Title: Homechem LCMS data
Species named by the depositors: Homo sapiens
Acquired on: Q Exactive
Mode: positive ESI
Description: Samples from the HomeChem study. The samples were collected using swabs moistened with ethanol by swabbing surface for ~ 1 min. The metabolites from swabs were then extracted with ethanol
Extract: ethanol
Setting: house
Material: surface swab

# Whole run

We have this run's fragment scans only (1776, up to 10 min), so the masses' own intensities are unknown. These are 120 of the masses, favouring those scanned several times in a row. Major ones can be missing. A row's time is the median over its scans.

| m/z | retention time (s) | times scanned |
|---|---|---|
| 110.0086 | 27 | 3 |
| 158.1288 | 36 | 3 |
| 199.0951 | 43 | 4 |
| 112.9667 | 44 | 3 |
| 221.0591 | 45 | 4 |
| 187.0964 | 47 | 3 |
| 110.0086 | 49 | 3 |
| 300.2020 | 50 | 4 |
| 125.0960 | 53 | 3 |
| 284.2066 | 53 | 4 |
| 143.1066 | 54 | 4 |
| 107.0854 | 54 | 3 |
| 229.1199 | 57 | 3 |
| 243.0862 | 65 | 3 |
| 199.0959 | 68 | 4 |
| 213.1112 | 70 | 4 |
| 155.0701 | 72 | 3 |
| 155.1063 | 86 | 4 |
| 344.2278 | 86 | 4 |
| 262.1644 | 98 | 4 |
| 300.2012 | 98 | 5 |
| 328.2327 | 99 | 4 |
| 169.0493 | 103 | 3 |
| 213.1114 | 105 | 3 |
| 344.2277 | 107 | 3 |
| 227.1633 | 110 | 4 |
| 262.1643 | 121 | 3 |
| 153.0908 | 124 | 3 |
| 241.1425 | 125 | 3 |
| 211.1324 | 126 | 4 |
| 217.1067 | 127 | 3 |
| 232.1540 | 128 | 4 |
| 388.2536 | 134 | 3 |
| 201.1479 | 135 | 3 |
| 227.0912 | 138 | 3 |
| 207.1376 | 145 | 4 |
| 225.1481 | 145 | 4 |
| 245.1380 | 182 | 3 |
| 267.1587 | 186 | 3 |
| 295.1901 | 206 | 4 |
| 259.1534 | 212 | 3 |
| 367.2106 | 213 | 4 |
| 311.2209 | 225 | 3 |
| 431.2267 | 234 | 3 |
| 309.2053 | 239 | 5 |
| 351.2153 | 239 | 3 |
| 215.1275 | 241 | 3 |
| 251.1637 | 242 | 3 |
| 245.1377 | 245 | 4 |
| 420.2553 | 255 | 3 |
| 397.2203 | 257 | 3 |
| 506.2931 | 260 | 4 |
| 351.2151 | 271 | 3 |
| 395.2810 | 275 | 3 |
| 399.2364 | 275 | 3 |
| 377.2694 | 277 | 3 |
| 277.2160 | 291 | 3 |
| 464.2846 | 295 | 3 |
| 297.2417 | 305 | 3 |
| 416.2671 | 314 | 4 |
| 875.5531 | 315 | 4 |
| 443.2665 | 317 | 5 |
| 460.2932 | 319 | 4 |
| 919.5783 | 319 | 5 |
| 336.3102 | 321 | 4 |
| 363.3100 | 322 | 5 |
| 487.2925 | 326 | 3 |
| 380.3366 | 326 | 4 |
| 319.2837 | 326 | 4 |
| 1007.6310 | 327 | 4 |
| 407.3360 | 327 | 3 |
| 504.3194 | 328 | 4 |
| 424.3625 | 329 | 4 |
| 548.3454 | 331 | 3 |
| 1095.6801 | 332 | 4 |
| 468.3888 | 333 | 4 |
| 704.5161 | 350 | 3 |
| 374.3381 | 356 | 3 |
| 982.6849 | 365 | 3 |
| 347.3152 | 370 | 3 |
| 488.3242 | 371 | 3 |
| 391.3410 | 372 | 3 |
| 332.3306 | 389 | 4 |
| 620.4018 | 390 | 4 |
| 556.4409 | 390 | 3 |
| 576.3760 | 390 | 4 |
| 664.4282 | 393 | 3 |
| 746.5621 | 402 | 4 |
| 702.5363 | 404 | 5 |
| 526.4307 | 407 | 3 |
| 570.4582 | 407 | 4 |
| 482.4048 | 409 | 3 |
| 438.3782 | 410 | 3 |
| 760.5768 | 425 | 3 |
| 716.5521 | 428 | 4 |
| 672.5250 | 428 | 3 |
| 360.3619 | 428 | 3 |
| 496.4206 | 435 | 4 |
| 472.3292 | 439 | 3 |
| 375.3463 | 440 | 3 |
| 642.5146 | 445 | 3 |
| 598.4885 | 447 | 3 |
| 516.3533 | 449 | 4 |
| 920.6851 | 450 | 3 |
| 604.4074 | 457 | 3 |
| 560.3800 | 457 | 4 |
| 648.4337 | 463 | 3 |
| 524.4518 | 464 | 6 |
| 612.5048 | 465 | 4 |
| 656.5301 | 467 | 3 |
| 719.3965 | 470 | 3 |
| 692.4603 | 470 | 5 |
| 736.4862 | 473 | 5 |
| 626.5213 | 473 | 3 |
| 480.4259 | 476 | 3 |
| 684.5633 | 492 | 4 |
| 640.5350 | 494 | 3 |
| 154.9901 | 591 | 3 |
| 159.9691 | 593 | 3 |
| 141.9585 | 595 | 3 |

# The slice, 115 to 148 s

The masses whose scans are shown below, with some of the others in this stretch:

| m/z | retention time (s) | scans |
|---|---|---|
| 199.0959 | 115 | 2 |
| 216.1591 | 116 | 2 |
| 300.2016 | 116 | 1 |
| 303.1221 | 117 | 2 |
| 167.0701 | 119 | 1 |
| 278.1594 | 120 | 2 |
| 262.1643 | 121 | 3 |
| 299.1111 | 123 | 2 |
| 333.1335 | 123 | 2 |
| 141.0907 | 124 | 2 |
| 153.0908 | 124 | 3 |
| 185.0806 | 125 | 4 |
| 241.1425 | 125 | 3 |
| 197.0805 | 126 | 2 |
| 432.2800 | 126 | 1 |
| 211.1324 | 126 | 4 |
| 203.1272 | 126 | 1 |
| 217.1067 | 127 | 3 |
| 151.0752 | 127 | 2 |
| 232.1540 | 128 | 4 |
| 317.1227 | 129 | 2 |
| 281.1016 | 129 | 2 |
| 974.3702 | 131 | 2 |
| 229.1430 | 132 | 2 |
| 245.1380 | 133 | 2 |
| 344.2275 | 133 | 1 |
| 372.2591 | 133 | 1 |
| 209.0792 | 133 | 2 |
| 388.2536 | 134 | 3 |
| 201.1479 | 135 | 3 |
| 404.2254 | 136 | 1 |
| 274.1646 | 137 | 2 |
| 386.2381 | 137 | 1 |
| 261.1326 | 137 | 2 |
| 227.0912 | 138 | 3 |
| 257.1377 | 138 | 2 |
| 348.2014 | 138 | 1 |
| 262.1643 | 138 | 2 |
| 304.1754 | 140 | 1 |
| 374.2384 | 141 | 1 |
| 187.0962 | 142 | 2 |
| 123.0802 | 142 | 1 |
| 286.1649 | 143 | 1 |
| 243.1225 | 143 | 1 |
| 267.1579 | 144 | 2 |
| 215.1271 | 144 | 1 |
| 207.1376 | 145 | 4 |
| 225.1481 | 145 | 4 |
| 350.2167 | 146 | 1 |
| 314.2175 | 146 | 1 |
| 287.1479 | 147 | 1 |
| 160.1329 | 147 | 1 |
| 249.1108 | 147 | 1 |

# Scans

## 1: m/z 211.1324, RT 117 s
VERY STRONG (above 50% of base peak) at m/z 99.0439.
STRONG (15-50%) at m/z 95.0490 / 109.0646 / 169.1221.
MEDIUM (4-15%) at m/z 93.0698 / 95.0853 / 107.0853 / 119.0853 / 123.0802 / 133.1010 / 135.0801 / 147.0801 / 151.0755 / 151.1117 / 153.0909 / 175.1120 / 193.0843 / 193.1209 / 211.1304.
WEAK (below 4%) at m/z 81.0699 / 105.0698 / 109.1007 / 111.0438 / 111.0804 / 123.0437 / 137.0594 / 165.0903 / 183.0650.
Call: Ion formula C12H19O3+; adduct and structure open.
Annotated peaks: m/z 211.1304 C12H19O3+ (precursor); m/z 175.1120 C12H15O+ loss of 2 H2O; m/z 169.1221 C10H17O2+ loss of C2H2O; m/z 153.0909 C9H13O2+ loss of C3H6O; m/z 151.1117 C10H15O+ loss of C2H4O2; m/z 151.0755 C9H11O2+ loss of C3H8O; m/z 147.0801 C10H11O+; m/z 135.0801 C9H11O+ loss of C3H8O2; m/z 133.1010 C10H13+ loss of C2H6O3; m/z 123.0802 C8H11O+ loss of C4H8O2; m/z 119.0853 C9H11+ loss of C3H8O3; m/z 109.0646 C7H9O+; m/z 107.0853 C8H11+; m/z 99.0439 C5H7O2+; m/z 95.0853 C7H11+; m/z 95.0490 C6H7O+; m/z 93.0698 C7H9+

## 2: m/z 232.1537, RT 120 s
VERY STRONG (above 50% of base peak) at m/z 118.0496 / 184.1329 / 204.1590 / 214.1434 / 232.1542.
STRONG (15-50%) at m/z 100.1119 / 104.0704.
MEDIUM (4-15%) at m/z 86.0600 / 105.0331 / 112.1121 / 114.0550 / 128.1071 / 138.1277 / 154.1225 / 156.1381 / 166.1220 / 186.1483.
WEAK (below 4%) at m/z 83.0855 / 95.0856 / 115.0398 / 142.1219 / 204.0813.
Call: Ion formula C11H22NO4+; adduct and structure open.
Annotated peaks: m/z 232.1542 C11H22NO4+ (precursor); m/z 214.1434 C11H20NO3+ loss of H2O; m/z 204.1590 C10H22NO3+ loss of CO; m/z 186.1483 C10H20NO2+ loss of CH2O2; m/z 184.1329 C10H18NO2+ loss of CH4O2; m/z 166.1220 C10H16NO+; m/z 156.1381 C9H18NO+ loss of C2H4O3; m/z 154.1225 C9H16NO+ loss of C2H6O3; m/z 138.1277 C9H16N+ loss of C2H6O4; m/z 128.1071 C7H14NO+; m/z 118.0496 C4H8NO3+; m/z 114.0550 C5H8NO2+; m/z 112.1121 C7H14N+; m/z 105.0331 C7H5O+; m/z 104.0704 C4H10NO2+; m/z 100.1119 C6H14N+; m/z 86.0600 C4H8NO+

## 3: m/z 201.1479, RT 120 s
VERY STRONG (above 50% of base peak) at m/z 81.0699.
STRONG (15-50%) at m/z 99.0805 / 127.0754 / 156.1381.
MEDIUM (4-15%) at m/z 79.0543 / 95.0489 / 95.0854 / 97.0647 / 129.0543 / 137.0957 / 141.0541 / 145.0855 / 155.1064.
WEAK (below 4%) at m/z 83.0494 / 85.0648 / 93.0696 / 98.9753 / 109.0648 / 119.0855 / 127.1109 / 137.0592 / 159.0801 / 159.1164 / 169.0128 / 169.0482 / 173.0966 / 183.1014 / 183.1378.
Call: C11H21O3+; most likely C11H20O3 as [M+H]+. No structure assigned.
Annotated peaks: m/z 155.1064 C9H15O2+ loss of C2H6O; m/z 145.0855 C7H13O3+ loss of C4H8; m/z 137.0957 C9H13O+; m/z 129.0543 C6H9O3+ loss of C5H12; m/z 127.0754 C7H11O2+ loss of C4H10O; m/z 99.0805 C6H11O+; m/z 97.0647 C6H9O+; m/z 95.0854 C7H11+; m/z 95.0489 C6H7O+; m/z 81.0699 C6H9+; m/z 79.0543 C6H7+

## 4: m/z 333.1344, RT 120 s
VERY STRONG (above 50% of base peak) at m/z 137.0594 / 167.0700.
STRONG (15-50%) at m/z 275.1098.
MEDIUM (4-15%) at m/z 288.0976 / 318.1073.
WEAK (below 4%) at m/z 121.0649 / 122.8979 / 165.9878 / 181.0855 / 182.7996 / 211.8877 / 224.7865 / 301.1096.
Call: Ion formula C18H21O6+; adduct and structure open.
Annotated peaks: m/z 167.0700 C9H11O3+; m/z 137.0594 C8H9O2+

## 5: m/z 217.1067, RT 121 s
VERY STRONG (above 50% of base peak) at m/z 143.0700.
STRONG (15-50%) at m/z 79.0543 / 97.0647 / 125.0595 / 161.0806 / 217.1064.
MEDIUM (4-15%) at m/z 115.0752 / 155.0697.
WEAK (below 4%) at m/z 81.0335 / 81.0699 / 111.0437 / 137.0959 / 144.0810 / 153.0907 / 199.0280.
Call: Ion formula probably C10H17O5+.
Annotated peaks: m/z 217.1064 C10H17O5+ (precursor); m/z 161.0806 C7H13O4+ loss of C3H4O; m/z 155.0697 C8H11O3+ loss of C2H6O2; m/z 143.0700 C7H11O3+ loss of C3H6O2; m/z 125.0595 C7H9O2+ loss of C3H8O3; m/z 115.0752 C6H11O2+; m/z 97.0647 C6H9O+; m/z 79.0543 C6H7+

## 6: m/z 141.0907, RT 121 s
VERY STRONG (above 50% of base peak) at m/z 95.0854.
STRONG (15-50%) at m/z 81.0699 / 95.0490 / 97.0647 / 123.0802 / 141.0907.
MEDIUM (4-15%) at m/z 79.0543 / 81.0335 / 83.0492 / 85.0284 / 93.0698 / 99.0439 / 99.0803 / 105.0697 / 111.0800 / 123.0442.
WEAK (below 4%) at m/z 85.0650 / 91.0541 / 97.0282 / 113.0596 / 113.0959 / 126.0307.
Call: Ion formula C8H13O2+; adduct and structure open.
Annotated peaks: m/z 141.0907 C8H13O2+ (precursor); m/z 123.0802 C8H11O+ loss of H2O; m/z 111.0800 C7H11O+ loss of CH2O; m/z 105.0697 C8H9+ loss of 2 H2O; m/z 99.0803 C6H11O+ loss of C2H2O; m/z 99.0439 C5H7O2+ loss of C3H6; m/z 97.0647 C6H9O+ loss of C2H4O; m/z 95.0854 C7H11+ loss of CH2O2; m/z 95.0490 C6H7O+ loss of C2H6O; m/z 93.0698 C7H9+ loss of CH4O2; m/z 85.0284 C4H5O2+ loss of C4H8; m/z 83.0492 C5H7O+ loss of C3H6O; m/z 81.0699 C6H9+ loss of C2H4O2; m/z 81.0335 C5H5O+ loss of C3H8O; m/z 79.0543 C6H7+ loss of C2H6O2

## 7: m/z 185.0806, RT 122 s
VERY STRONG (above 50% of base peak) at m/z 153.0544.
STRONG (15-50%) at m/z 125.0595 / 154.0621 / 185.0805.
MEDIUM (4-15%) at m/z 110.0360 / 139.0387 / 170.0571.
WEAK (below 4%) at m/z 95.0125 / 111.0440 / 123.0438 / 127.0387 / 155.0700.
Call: Neutral formula C9H12O4 ([M+H]+); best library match 3,4,5-Trimethoxyphenol, SMILES c1c(O)cc(OC)c(OC)c1OC.
Annotated peaks: m/z 185.0805 C9H13O4+ (precursor); m/z 155.0700 C8H11O3+ loss of CH2O; m/z 154.0621 C8H10O3+•; m/z 153.0544 C8H9O3+ loss of CH4O; m/z 139.0387 C7H7O3+ loss of C2H6O; m/z 127.0387 C6H7O3+ loss of C3H6O; m/z 125.0595 C7H9O2+ loss of C2H4O2; m/z 123.0438 C7H7O2+ loss of C2H6O2; m/z 111.0440 C6H7O2+ loss of C3H6O2

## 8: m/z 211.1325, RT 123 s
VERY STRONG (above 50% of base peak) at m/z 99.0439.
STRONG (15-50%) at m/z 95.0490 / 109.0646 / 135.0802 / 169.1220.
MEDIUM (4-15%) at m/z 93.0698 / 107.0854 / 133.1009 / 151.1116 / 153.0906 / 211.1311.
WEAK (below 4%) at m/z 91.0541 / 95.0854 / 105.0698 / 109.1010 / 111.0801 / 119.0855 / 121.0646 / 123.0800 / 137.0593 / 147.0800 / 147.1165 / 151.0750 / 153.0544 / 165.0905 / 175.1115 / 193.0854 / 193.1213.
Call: Ion formula C12H19O3+; adduct and structure open.
Annotated peaks: m/z 211.1311 C12H19O3+ (precursor); m/z 169.1220 C10H17O2+ loss of C2H2O; m/z 153.0906 C9H13O2+ loss of C3H6O; m/z 151.1116 C10H15O+ loss of C2H4O2; m/z 135.0802 C9H11O+ loss of C3H8O2; m/z 133.1009 C10H13+ loss of C2H6O3; m/z 109.0646 C7H9O+; m/z 107.0854 C8H11+; m/z 99.0439 C5H7O2+; m/z 95.0490 C6H7O+; m/z 93.0698 C7H9+

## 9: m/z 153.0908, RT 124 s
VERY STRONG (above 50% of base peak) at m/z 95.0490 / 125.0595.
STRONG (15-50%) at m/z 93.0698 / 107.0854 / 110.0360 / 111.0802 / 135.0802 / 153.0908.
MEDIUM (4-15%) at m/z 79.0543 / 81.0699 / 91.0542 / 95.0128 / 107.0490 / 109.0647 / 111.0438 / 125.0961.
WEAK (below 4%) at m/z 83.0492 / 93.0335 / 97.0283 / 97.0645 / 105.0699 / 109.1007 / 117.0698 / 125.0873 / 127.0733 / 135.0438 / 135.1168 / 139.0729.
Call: Ion formula C9H13O2+; adduct and structure open.
Annotated peaks: m/z 153.0908 C9H13O2+ (precursor); m/z 135.0802 C9H11O+ loss of H2O; m/z 125.0961 C8H13O+ loss of CO; m/z 125.0595 C7H9O2+ loss of C2H4; m/z 111.0802 C7H11O+ loss of C2H2O; m/z 111.0438 C6H7O2+ loss of C3H6; m/z 110.0360 C6H6O2+•; m/z 109.0647 C7H9O+ loss of C2H4O; m/z 107.0854 C8H11+ loss of CH2O2; m/z 107.0490 C7H7O+ loss of C2H6O; m/z 95.0490 C6H7O+ loss of C3H6O; m/z 95.0128 C5H3O2+ loss of C4H10; m/z 93.0698 C7H9+ loss of C2H4O2; m/z 91.0542 C7H7+ loss of C2H6O2; m/z 81.0699 C6H9+ loss of C3H4O2; m/z 79.0543 C6H7+ loss of C3H6O2

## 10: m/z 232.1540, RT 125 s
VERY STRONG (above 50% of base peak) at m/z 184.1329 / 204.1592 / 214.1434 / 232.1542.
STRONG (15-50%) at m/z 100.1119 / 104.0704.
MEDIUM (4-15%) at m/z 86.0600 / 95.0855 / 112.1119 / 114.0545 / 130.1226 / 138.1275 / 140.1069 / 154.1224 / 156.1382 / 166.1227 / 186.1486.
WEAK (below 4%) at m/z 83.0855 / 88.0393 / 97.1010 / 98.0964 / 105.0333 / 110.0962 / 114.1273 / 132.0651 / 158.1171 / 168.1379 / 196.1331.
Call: Ion formula C11H22NO4+; adduct and structure open.
Annotated peaks: m/z 232.1542 C11H22NO4+ (precursor); m/z 214.1434 C11H20NO3+ loss of H2O; m/z 204.1592 C10H22NO3+ loss of CO; m/z 186.1486 C10H20NO2+ loss of CH2O2; m/z 184.1329 C10H18NO2+ loss of CH4O2; m/z 166.1227 C10H16NO+; m/z 156.1382 C9H18NO+ loss of C2H4O3; m/z 154.1224 C9H16NO+ loss of C2H6O3; m/z 140.1069 C8H14NO+ loss of C3H8O3; m/z 138.1275 C9H16N+ loss of C2H6O4; m/z 130.1226 C7H16NO+; m/z 114.0545 C5H8NO2+; m/z 112.1119 C7H14N+; m/z 104.0704 C4H10NO2+; m/z 100.1119 C6H14N+; m/z 95.0855 C7H11+; m/z 86.0600 C4H8NO+

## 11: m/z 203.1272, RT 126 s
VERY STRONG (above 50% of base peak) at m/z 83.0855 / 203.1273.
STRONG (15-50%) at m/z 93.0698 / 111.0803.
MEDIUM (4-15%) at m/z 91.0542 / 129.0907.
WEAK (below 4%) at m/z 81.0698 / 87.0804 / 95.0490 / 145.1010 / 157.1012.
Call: Ion formula C10H19O4+; adduct and structure open.
Annotated peaks: m/z 203.1273 C10H19O4+ (precursor); m/z 129.0907 C7H13O2+ loss of C3H6O2; m/z 111.0803 C7H11O+ loss of C3H8O3; m/z 93.0698 C7H9+; m/z 91.0542 C7H7+; m/z 83.0855 C6H11+

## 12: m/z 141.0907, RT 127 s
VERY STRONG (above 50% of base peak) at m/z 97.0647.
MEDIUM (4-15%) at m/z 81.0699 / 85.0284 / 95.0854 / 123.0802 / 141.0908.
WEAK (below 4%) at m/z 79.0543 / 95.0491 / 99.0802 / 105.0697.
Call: Ion formula C8H13O2+; adduct and structure open.
Annotated peaks: m/z 141.0908 C8H13O2+ (precursor); m/z 123.0802 C8H11O+ loss of H2O; m/z 97.0647 C6H9O+ loss of C2H4O; m/z 95.0854 C7H11+ loss of CH2O2; m/z 85.0284 C4H5O2+ loss of C4H8; m/z 81.0699 C6H9+ loss of C2H4O2

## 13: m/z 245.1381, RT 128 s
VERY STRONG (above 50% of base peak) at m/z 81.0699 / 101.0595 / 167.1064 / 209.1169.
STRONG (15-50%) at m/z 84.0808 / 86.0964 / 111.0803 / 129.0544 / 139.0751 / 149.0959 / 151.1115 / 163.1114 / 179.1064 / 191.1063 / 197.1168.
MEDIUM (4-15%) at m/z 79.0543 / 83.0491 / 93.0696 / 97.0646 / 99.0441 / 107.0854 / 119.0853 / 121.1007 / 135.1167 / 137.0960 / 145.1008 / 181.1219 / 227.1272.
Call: Formula only (level 4): C12H20O5, [M+H]+.
Annotated peaks: m/z 227.1272 C12H19O4+ loss of H2O; m/z 209.1169 C12H17O3+ loss of 2 H2O; m/z 197.1168 C11H17O3+ loss of CH4O2; m/z 191.1063 C12H15O2+ loss of 3 H2O; m/z 181.1219 C11H17O2+ loss of CH2O2 + H2O; m/z 179.1064 C11H15O2+; m/z 167.1064 C10H15O2+ loss of C2H6O3; m/z 163.1114 C11H15O+; m/z 151.1115 C10H15O+ loss of C2H6O4; m/z 149.0959 C10H13O+; m/z 145.1008 C11H13+; m/z 139.0751 C8H11O2+; m/z 137.0960 C9H13O+; m/z 135.1167 C10H15+; m/z 129.0544 C6H9O3+; m/z 121.1007 C9H13+; m/z 119.0853 C9H11+; m/z 111.0803 C7H11O+; m/z 107.0854 C8H11+; m/z 101.0595 C5H9O2+; m/z 99.0441 C5H7O2+; m/z 97.0646 C6H9O+; m/z 93.0696 C7H9+; m/z 83.0491 C5H7O+; m/z 81.0699 C6H9+; m/z 79.0543 C6H7+

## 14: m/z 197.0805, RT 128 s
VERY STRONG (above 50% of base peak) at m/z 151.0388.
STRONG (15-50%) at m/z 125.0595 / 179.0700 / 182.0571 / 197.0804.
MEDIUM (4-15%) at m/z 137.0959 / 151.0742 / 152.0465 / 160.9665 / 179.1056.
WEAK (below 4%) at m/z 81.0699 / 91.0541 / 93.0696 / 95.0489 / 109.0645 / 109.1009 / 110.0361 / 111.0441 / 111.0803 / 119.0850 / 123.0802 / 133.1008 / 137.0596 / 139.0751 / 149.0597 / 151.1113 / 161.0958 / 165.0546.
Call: Ion formula C10H13O4+; adduct and structure open.
Annotated peaks: m/z 197.0804 C10H13O4+ (precursor); m/z 182.0571 C9H10O4+•; m/z 179.0700 C10H11O3+ loss of H2O; m/z 151.0742 C9H11O2+ loss of CH2O2; m/z 151.0388 C8H7O3+ loss of C2H6O; m/z 125.0595 C7H9O2+ loss of C3H4O2

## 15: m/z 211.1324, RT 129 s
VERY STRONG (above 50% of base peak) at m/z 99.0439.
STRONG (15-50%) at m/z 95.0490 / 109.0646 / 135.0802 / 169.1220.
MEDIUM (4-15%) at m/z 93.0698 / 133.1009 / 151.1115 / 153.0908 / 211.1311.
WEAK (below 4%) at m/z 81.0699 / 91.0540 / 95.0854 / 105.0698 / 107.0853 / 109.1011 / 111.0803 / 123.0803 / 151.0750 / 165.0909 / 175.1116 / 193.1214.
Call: Ion formula C12H19O3+; adduct and structure open.
Annotated peaks: m/z 211.1311 C12H19O3+ (precursor); m/z 169.1220 C10H17O2+ loss of C2H2O; m/z 153.0908 C9H13O2+ loss of C3H6O; m/z 151.1115 C10H15O+ loss of C2H4O2; m/z 135.0802 C9H11O+ loss of C3H8O2; m/z 133.1009 C10H13+ loss of C2H6O3; m/z 109.0646 C7H9O+; m/z 99.0439 C5H7O2+; m/z 95.0490 C6H7O+; m/z 93.0698 C7H9+

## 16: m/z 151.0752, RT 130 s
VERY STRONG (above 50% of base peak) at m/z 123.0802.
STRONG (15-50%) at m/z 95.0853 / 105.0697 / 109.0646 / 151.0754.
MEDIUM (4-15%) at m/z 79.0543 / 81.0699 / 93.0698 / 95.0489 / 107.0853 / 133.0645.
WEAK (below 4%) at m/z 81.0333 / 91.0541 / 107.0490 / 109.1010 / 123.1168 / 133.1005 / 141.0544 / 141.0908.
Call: Ion formula C9H11O2+; adduct and structure open. May be an in-source fragment.
Annotated peaks: m/z 151.0754 C9H11O2+ (precursor); m/z 133.0645 C9H9O+ loss of H2O; m/z 123.0802 C8H11O+ loss of CO; m/z 109.0646 C7H9O+ loss of C2H2O; m/z 107.0853 C8H11+ loss of CO2; m/z 105.0697 C8H9+ loss of CH2O2; m/z 95.0853 C7H11+ loss of C2O2; m/z 95.0489 C6H7O+ loss of C3H4O; m/z 93.0698 C7H9+ loss of C2H2O2; m/z 81.0699 C6H9+ loss of C3H2O2; m/z 79.0543 C6H7+ loss of C3H4O2

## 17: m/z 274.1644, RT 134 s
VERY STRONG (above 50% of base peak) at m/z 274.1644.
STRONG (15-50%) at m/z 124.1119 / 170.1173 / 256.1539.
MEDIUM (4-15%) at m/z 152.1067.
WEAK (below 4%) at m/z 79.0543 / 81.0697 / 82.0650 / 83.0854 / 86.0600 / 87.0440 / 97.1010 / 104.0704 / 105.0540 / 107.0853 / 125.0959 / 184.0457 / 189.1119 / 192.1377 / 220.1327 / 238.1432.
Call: C13H24NO5+; most likely C13H23NO5 as [M+H]+. No structure assigned.
Annotated peaks: m/z 274.1644 C13H24NO5+ (precursor); m/z 256.1539 C13H22NO4+ loss of H2O; m/z 238.1432 C13H20NO3+ loss of 2 H2O; m/z 220.1327 C13H18NO2+ loss of 3 H2O; m/z 192.1377 C12H18NO+; m/z 189.1119 C9H17O4+ loss of C4H7NO; m/z 170.1173 C9H16NO2+; m/z 152.1067 C9H14NO+; m/z 125.0959 C8H13O+; m/z 124.1119 C8H14N+; m/z 107.0853 C8H11+; m/z 104.0704 C4H10NO2+; m/z 97.1010 C7H13+; m/z 87.0440 C4H7O2+; m/z 86.0600 C4H8NO+; m/z 79.0543 C6H7+

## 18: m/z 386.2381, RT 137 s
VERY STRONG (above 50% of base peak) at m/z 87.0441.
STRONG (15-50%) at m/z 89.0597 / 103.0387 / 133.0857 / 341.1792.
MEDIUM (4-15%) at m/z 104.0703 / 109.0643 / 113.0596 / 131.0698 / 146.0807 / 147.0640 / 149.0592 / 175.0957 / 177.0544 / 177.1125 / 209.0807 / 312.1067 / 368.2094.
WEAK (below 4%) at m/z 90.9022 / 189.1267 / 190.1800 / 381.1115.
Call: C16H36NO9+; most likely C16H32O9 as [M+NH4]+. No structure assigned.
Possible structures for C16H32O9 [M+NH4]+ (probability): CCOC(=O)COCCOCCOCCOCCOCCOCCO, p=0.11; OCCOCCOCCOC=COCCOCCOCCOCCO (in silico), p=0.03; other, p=0.86
Annotated peaks: m/z 341.1792 C14H29O9+ loss of C2H7N; m/z 209.0807 C11H13O4+; m/z 177.1125 C8H17O4+; m/z 177.0544 C10H9O3+; m/z 175.0957 C8H15O4+; m/z 149.0592 C9H9O2+; m/z 147.0640 C6H11O4+; m/z 133.0857 C6H13O3+; m/z 131.0698 C6H11O3+; m/z 113.0596 C6H9O2+; m/z 109.0643 C7H9O+; m/z 103.0387 C4H7O3+; m/z 89.0597 C4H9O2+; m/z 87.0441 C4H7O2+

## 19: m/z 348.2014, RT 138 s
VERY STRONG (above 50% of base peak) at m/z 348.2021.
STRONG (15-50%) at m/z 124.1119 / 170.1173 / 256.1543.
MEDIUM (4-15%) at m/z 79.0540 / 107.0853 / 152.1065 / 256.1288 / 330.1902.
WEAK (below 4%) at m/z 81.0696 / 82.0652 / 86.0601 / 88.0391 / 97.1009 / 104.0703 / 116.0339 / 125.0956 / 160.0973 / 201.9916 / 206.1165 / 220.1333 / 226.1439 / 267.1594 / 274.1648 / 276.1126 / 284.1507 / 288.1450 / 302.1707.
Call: C16H30NO7+; most likely C16H29NO7 as [M+H]+. No structure assigned.
Annotated peaks: m/z 348.2021 C16H30NO7+ (precursor); m/z 330.1902 C16H28NO6+ loss of H2O; m/z 274.1648 C13H24NO5+ loss of C3H6O2; m/z 267.1594 C15H23O4+; m/z 256.1543 C13H22NO4+ loss of C3H8O3; m/z 226.1439 C12H20NO3+; m/z 170.1173 C9H16NO2+; m/z 152.1065 C9H14NO+; m/z 125.0956 C8H13O+; m/z 124.1119 C8H14N+; m/z 116.0339 C4H6NO3+; m/z 107.0853 C8H11+; m/z 97.1009 C7H13+; m/z 88.0391 C3H6NO2+; m/z 86.0601 C4H8NO+; m/z 79.0540 C6H7+

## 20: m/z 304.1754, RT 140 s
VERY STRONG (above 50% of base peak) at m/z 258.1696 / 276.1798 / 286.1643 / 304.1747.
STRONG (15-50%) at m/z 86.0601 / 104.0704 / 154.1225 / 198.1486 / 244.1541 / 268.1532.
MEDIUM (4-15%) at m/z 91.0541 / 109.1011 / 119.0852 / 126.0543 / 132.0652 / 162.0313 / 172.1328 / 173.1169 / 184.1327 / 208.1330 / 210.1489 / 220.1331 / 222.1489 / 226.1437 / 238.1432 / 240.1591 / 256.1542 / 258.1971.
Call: C14H26NO6+; most likely C14H25NO6 as [M+H]+. No structure assigned.
Annotated peaks: m/z 304.1747 C14H26NO6+ (precursor); m/z 286.1643 C14H24NO5+ loss of H2O; m/z 276.1798 C13H26NO5+ loss of CO; m/z 268.1532 C14H22NO4+ loss of 2 H2O; m/z 258.1696 C13H24NO4+ loss of CH2O2; m/z 256.1542 C13H22NO4+ loss of CH4O2; m/z 244.1541 C12H22NO4+ loss of C2H4O2; m/z 240.1591 C13H22NO3+ loss of CH2O2 + H2O; m/z 238.1432 C13H20NO3+; m/z 226.1437 C12H20NO3+ loss of C2H6O3; m/z 222.1489 C13H20NO2+; m/z 220.1331 C13H18NO2+; m/z 210.1489 C12H20NO2+ loss of C2H6O4; m/z 208.1330 C12H18NO2+; m/z 198.1486 C11H20NO2+; m/z 184.1327 C10H18NO2+; m/z 173.1169 C9H17O3+; m/z 172.1328 C9H18NO2+; m/z 154.1225 C9H16NO+; m/z 132.0652 C5H10NO3+; m/z 126.0543 C6H8NO2+; m/z 119.0852 C9H11+; m/z 109.1011 C8H13+; m/z 104.0704 C4H10NO2+; m/z 91.0541 C7H7+; m/z 86.0601 C4H8NO+

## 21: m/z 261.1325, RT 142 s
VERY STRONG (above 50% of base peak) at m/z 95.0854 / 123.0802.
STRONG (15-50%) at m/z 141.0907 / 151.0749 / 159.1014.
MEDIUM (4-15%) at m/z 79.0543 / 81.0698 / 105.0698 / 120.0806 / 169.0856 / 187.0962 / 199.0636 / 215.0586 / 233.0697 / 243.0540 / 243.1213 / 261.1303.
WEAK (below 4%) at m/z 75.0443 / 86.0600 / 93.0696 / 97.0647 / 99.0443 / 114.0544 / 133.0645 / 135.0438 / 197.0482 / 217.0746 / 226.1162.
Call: Ion formula probably C12H21O6+.
Annotated peaks: m/z 261.1303 C12H21O6+ (precursor); m/z 187.0962 C9H15O4+ loss of C3H6O2; m/z 169.0856 C9H13O3+ loss of C3H8O3; m/z 159.1014 C8H15O3+; m/z 151.0749 C9H11O2+; m/z 141.0907 C8H13O2+; m/z 123.0802 C8H11O+; m/z 105.0698 C8H9+; m/z 95.0854 C7H11+; m/z 81.0698 C6H9+; m/z 79.0543 C6H7+

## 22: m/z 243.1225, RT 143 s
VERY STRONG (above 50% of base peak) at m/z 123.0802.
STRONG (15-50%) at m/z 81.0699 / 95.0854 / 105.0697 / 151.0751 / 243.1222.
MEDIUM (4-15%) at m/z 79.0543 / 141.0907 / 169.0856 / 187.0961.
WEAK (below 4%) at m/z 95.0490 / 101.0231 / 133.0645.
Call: Ion formula C12H19O5+; adduct and structure open.
Annotated peaks: m/z 243.1222 C12H19O5+ (precursor); m/z 187.0961 C9H15O4+ loss of C3H4O; m/z 169.0856 C9H13O3+ loss of C3H6O2; m/z 151.0751 C9H11O2+ loss of C3H8O3; m/z 141.0907 C8H13O2+; m/z 123.0802 C8H11O+; m/z 105.0697 C8H9+; m/z 95.0854 C7H11+; m/z 81.0699 C6H9+; m/z 79.0543 C6H7+

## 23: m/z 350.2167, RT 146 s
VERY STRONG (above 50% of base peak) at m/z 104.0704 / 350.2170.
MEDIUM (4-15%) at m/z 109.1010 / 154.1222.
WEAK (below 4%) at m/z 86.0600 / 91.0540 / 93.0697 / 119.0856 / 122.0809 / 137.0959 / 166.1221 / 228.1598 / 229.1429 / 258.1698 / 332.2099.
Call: Ion formula probably C16H32NO7+. Another ion of the same compound would help confirm this.
Annotated peaks: m/z 350.2170 C16H32NO7+ (precursor); m/z 154.1222 C9H16NO+; m/z 109.1010 C8H13+; m/z 104.0704 C4H10NO2+

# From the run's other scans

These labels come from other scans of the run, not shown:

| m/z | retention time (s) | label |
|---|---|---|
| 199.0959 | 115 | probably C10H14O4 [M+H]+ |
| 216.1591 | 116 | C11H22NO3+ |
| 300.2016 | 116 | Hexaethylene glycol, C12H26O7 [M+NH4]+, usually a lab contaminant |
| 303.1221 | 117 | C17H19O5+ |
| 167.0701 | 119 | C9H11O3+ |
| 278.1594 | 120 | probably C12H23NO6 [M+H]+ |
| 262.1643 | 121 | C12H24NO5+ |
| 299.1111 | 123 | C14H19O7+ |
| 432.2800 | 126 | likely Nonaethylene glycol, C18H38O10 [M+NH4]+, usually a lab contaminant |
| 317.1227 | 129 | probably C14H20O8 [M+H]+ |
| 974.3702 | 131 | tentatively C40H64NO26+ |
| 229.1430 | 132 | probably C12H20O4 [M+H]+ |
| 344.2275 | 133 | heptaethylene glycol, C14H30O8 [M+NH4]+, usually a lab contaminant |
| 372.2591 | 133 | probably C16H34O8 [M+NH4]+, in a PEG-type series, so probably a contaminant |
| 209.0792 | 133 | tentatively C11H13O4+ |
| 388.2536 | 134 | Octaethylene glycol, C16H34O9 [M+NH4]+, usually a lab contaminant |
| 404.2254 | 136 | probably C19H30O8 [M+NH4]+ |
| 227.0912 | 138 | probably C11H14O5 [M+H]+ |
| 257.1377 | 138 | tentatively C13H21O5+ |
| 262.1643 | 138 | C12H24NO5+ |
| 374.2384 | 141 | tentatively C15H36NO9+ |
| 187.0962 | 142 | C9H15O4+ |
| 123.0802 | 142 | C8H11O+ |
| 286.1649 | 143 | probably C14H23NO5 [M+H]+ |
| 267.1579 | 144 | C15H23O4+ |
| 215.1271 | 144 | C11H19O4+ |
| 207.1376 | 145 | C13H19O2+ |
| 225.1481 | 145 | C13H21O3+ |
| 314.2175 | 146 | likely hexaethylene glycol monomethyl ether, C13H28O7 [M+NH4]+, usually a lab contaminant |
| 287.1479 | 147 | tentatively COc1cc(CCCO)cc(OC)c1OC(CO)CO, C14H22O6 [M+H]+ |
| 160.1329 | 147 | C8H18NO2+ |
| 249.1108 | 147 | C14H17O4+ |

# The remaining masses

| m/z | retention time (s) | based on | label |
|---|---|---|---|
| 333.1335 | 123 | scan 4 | C18H21O6+ |
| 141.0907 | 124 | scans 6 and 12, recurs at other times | C8H13O2+ (perhaps background, or a peak's tail) |
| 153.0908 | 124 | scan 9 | C9H13O2+ |
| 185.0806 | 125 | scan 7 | putatively 3,4,5-Trimethoxyphenol, C9H12O4 [M+H]+ |
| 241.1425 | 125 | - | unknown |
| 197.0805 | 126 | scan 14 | C10H13O4+ |
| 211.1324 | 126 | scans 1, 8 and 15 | C12H19O3+ |
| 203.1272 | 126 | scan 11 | C10H19O4+ |
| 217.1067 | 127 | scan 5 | tentatively C10H17O5+ |
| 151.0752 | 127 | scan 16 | C9H11O2+ |
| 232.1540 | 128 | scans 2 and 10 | C11H22NO4+ |
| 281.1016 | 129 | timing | probably [M+H-2H2O]+ of the molecule that gives 317.1227 (C14H20O8) |
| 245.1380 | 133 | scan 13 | probably C12H20O5 [M+H]+ |
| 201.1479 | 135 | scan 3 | probably C11H20O3 [M+H]+ |
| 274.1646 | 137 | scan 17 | probably C13H23NO5 [M+H]+ |
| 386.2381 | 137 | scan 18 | probably C16H32O9 [M+NH4]+ |
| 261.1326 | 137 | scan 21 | tentatively C12H21O6+ |
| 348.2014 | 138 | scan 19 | probably C16H29NO7 [M+H]+ |
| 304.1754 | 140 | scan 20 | probably C14H25NO6 [M+H]+ |
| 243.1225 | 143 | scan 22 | C12H19O5+ |
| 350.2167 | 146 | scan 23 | tentatively C16H32NO7+ |

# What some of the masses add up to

- At 129 s, 2 masses probably come from one molecule, C14H20O8: 317.1227 [M+H]+ and 281.1016 [M+H-2H2O]+.